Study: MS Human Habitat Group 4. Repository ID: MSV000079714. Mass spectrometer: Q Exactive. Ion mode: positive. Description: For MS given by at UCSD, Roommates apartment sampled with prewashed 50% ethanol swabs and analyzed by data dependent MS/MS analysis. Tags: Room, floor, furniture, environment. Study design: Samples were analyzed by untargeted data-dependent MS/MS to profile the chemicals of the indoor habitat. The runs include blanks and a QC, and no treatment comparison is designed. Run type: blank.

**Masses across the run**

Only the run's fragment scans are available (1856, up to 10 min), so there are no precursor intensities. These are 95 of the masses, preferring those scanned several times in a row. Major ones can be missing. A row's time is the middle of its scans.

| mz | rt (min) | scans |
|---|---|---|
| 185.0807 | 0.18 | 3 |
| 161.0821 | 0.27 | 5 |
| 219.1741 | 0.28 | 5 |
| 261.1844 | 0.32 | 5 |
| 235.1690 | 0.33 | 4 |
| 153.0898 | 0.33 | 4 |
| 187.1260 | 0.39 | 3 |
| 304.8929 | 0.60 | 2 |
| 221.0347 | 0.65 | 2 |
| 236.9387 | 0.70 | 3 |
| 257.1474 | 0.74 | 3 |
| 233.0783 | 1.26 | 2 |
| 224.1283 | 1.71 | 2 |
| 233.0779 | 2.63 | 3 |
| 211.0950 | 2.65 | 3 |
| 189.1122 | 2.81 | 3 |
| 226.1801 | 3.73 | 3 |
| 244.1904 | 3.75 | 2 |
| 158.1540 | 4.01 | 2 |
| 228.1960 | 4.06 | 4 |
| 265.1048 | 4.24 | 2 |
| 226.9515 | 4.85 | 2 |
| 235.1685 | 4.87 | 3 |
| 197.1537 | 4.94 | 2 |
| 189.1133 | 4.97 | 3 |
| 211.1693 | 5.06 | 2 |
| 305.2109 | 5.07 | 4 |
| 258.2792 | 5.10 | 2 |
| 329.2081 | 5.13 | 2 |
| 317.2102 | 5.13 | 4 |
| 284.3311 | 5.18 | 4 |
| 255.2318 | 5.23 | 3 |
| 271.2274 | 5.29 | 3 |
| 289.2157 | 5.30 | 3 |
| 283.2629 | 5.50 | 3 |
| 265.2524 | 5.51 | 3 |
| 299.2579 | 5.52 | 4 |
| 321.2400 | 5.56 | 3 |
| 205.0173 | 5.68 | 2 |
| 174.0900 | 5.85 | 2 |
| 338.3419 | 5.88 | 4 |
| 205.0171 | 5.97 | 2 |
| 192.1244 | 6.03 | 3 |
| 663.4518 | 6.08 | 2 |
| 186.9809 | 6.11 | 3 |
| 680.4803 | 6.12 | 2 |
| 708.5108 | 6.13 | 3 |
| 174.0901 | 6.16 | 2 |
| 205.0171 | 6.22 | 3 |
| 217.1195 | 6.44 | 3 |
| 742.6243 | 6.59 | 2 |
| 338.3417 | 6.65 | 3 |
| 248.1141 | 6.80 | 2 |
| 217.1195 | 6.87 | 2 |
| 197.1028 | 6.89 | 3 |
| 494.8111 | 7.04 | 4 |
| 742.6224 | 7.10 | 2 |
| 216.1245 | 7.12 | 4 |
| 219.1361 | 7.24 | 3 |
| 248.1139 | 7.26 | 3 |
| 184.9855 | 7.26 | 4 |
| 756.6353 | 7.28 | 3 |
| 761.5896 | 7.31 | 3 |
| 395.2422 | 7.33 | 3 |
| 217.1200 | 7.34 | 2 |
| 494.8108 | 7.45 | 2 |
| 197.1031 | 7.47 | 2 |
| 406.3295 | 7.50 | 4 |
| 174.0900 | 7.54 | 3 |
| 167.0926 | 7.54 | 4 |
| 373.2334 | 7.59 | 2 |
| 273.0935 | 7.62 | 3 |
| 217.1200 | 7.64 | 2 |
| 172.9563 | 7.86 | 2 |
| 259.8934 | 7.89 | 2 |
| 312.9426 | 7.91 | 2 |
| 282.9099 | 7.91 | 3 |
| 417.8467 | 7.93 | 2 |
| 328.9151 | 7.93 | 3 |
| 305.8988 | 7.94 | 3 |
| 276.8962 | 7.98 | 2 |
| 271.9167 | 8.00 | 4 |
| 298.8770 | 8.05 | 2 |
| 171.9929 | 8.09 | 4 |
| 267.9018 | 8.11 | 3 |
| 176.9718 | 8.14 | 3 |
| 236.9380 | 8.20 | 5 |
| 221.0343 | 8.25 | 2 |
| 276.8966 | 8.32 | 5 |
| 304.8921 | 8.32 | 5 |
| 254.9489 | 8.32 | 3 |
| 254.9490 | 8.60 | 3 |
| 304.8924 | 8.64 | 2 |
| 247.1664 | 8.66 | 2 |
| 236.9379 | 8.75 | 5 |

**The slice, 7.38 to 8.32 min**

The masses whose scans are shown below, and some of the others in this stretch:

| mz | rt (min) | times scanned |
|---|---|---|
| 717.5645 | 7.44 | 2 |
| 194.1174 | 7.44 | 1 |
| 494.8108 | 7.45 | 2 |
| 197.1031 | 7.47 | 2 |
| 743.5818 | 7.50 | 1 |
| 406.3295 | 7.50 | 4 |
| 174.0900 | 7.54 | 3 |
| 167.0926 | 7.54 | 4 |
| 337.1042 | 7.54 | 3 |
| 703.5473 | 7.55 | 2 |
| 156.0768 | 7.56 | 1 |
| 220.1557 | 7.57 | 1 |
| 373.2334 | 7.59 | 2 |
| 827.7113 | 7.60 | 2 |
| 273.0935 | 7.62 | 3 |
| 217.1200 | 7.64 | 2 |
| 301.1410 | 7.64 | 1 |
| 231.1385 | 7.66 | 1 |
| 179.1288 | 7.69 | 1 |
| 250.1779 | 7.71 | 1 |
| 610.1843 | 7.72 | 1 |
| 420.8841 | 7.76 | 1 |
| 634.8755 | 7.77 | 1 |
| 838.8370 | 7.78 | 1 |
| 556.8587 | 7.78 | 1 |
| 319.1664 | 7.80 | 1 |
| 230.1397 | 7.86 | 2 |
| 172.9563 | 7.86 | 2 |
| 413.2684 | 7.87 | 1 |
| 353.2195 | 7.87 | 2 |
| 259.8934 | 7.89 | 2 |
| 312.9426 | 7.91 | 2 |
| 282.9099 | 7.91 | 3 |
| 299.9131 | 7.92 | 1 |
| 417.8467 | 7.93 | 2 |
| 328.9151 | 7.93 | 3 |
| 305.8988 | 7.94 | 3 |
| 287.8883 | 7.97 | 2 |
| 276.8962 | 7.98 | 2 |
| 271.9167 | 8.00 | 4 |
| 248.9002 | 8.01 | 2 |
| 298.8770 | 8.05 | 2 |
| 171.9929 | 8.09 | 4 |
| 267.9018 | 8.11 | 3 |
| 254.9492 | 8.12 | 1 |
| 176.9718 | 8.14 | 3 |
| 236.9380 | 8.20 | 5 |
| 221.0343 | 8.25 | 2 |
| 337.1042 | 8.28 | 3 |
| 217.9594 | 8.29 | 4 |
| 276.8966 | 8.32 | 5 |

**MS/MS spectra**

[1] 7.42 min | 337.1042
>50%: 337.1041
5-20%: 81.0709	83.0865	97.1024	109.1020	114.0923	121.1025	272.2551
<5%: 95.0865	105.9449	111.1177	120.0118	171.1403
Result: Ion formula probably C18H18NaO5+. (p = 0.51).
Annotated peaks:
- 337.1041 precursor
- 121.1025 C9H13+
- 109.1020 C8H13+
- 97.1024 C7H13+
- 95.0865 C7H11+
- 83.0865 C6H11+
- 81.0709 C6H9+

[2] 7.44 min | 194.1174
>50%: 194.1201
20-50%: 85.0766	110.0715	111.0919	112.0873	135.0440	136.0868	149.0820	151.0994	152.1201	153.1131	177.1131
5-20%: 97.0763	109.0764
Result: Mass differences fit C3H9N to 135.0440. Low-mass fragments fit 136.0868 C7H10N3+, 85.0766 C4H9N2+. Formula: undetermined. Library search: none.

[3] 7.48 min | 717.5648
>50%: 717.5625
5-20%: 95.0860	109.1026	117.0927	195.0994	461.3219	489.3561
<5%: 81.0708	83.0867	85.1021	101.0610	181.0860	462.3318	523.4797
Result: Low-mass fragments fit 95.0860 C7H11+. Formula: undetermined. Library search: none.

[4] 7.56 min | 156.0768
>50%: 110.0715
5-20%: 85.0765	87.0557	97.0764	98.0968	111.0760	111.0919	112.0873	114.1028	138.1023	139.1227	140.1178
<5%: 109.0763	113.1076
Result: [M+H]+ of C6H9N3O2; best candidate, uncertain: histidine, NC(Cc1c[nH]cn1)C(=O)O. (p = 0.54).
Possible structures for C6H9N3O2 [M+H]+ (probability):
- histidine, NC(Cc1c[nH]cn1)C(=O)O 0.54
- something else 0.46
Annotated peaks:
- 112.0873 C5H10N3+ (loss of CO2)
- 110.0715 C5H8N3+ (loss of CH2O2)
- 97.0764 C5H9N2+ (loss of CHNO2)
- 87.0557 C3H7N2O+ (loss of C3H3NO)
- 85.0765 C4H9N2+ (loss of C2HNO2)

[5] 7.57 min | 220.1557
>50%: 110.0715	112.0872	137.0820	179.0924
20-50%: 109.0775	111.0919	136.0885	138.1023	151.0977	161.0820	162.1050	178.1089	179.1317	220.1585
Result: Ion formula probably C11H18N5+. (p = 0.52).
Annotated peaks:
- 220.1585 precursor
- 178.1089 C8H12N5+ (loss of C3H6)
- 161.0820 C8H9N4+ (loss of C3H9N)
- 151.0977 C7H11N4+ (loss of C4H7N)
- 138.1023 C7H12N3+ (loss of C4H6N2)
- 137.0820 C6H9N4+ (loss of C5H9N)
- 112.0872 C5H10N3+ (loss of C6H8N2)
- 111.0919 C6H11N2+ (loss of C5H7N3)
- 110.0715 C5H8N3+ (loss of C6H10N2)

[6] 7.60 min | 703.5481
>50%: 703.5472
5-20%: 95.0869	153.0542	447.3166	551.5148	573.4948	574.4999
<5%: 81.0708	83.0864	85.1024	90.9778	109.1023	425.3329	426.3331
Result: Low-mass fragments fit 83.0864 C6H11+, 81.0708 C6H9+. Formula: undetermined. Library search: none.

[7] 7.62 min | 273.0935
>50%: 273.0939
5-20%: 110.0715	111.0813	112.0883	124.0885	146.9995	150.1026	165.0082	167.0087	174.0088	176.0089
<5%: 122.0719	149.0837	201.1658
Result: Low-mass fragments fit 111.0813 C7H11O+. Formula: undetermined. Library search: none.

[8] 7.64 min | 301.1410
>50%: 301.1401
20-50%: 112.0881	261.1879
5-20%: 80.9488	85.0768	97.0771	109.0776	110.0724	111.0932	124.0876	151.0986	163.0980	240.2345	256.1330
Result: Low-mass fragments fit 124.0876 C6H10N3+, 85.0768 C4H9N2+. Formula: undetermined. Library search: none.

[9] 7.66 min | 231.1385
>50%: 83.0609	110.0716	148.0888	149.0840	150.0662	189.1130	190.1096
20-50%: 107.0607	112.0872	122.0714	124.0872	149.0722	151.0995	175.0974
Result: Low-mass fragments fit 124.0872 C6H10N3+, 112.0872 C5H10N3+, 110.0716 C5H8N3+, 83.0609 C4H7N2+. Formula: undetermined. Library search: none.

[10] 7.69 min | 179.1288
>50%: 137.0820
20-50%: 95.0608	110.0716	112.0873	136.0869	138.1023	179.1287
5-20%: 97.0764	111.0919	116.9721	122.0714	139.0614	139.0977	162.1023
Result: The ion is C9H15N4+. A better scan would help confirm this. (p = 0.97).
Annotated peaks:
- 179.1287 precursor
- 162.1023 C9H12N3+ (loss of NH3)
- 139.0977 C6H11N4+ (loss of C3H4)
- 138.1023 C7H12N3+ (loss of C2H3N)
- 137.0820 C6H9N4+ (loss of C3H6)
- 136.0869 C7H10N3+ (loss of C2H5N)
- 122.0714 C6H8N3+ (loss of C3H7N)
- 112.0873 C5H10N3+ (loss of C4H5N)
- 111.0919 C6H11N2+ (loss of C3H4N2)
- 110.0716 C5H8N3+ (loss of C4H7N)
- 97.0764 C5H9N2+ (loss of C4H6N2)
- 95.0608 C5H7N2+ (loss of C4H8N2)

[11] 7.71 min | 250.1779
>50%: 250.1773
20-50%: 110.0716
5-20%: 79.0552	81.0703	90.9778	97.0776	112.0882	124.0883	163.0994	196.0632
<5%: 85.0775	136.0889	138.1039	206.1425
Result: Low-mass fragments fit 81.0703 C6H9+. Formula: undetermined. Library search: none.

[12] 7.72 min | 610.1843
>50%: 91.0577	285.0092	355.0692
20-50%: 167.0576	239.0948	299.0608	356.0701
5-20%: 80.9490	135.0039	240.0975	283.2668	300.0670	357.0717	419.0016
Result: Reads as siloxane background ion. (p = 0.95)

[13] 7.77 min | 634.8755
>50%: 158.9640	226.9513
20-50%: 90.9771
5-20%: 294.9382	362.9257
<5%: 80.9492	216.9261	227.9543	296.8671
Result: Reads as salt cluster ion. (p = 0.80)

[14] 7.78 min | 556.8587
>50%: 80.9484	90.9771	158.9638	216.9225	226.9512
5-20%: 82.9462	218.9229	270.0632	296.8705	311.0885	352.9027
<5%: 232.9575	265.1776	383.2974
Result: Reads as inorganic or metal-containing ion. (p = 0.80)

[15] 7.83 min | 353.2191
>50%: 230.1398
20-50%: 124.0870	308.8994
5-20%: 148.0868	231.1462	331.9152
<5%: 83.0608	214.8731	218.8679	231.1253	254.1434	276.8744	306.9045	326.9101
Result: Reads as magnesium adduct ion (MgC13H35N3O4S+). (p = 0.71)

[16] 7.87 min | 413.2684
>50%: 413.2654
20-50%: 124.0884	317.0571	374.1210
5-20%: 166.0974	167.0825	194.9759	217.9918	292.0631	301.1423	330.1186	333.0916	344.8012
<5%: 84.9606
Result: Low-mass fragments fit 167.0825 C8H11N2O2+, 166.0974 C8H12N3O+. Formula: undetermined. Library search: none.

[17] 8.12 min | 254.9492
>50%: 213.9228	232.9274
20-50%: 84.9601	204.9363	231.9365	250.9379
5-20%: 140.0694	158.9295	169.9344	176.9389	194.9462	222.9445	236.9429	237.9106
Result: Reads as inorganic or metal-containing ion. (p = 0.80)

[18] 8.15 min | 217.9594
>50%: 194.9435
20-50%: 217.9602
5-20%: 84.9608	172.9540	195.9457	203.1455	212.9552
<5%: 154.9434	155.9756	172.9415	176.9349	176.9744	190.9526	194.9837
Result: Reads as inorganic or metal-containing ion. (p = 0.80)

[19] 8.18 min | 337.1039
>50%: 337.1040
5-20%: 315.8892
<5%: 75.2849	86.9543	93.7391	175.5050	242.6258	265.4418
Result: The ion is C18H18NaO5+. Another ion of the same compound would help confirm this.

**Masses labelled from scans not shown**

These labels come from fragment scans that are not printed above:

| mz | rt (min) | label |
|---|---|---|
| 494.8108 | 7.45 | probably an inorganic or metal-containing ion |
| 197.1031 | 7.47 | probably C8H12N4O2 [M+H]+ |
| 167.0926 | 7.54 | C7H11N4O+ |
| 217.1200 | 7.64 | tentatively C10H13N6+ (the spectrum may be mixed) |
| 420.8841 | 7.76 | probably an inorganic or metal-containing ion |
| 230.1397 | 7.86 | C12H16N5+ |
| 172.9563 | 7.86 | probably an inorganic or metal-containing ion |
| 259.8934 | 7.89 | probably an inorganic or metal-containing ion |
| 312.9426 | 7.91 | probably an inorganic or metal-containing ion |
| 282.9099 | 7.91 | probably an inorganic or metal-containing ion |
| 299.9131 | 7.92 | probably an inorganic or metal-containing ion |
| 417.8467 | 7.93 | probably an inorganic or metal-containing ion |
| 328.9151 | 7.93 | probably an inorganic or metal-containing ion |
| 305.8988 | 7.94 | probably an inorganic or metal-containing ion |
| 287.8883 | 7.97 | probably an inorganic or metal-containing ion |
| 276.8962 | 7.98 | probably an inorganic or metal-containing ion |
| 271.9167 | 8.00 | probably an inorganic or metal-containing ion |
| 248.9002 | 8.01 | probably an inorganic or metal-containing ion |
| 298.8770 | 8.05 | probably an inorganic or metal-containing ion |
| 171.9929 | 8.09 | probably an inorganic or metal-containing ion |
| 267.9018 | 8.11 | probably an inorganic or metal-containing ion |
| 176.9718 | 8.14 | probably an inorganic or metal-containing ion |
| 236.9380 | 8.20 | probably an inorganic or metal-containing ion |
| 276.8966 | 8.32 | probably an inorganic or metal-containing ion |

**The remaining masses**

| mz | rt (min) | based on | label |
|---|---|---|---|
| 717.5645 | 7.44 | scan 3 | unknown |
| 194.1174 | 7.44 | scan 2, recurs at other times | unknown (perhaps background, or a peak's tail) |
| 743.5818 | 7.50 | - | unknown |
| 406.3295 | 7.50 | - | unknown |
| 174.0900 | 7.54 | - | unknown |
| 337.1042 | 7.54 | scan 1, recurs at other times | tentatively C18H18NaO5+ (perhaps background, or a peak's tail) |
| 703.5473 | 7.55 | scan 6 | unknown |
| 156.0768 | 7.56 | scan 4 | tentatively histidine, C6H9N3O2 [M+H]+ |
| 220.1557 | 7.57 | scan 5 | tentatively C11H18N5+ |
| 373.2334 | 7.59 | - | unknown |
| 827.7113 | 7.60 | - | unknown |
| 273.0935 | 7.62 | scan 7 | unknown |
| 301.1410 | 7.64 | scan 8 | unknown |
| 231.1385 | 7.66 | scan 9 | unknown |
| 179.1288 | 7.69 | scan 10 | probably C9H15N4+ |
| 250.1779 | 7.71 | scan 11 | unknown |
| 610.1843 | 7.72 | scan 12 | probably a siloxane background ion |
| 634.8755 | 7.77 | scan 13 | probably a salt cluster ion |
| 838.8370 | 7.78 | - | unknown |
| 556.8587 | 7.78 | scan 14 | probably an inorganic or metal-containing ion |
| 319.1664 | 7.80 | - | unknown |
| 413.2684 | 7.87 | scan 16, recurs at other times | unknown (perhaps background, or a peak's tail) |
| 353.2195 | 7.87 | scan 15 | probably a magnesium adduct ion |
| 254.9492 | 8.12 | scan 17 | probably an inorganic or metal-containing ion |
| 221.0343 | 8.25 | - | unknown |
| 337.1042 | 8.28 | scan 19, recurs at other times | probably C18H18NaO5+ (perhaps background, or a peak's tail) |
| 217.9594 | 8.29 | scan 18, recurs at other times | probably an inorganic or metal-containing ion (perhaps background, or a peak's tail) |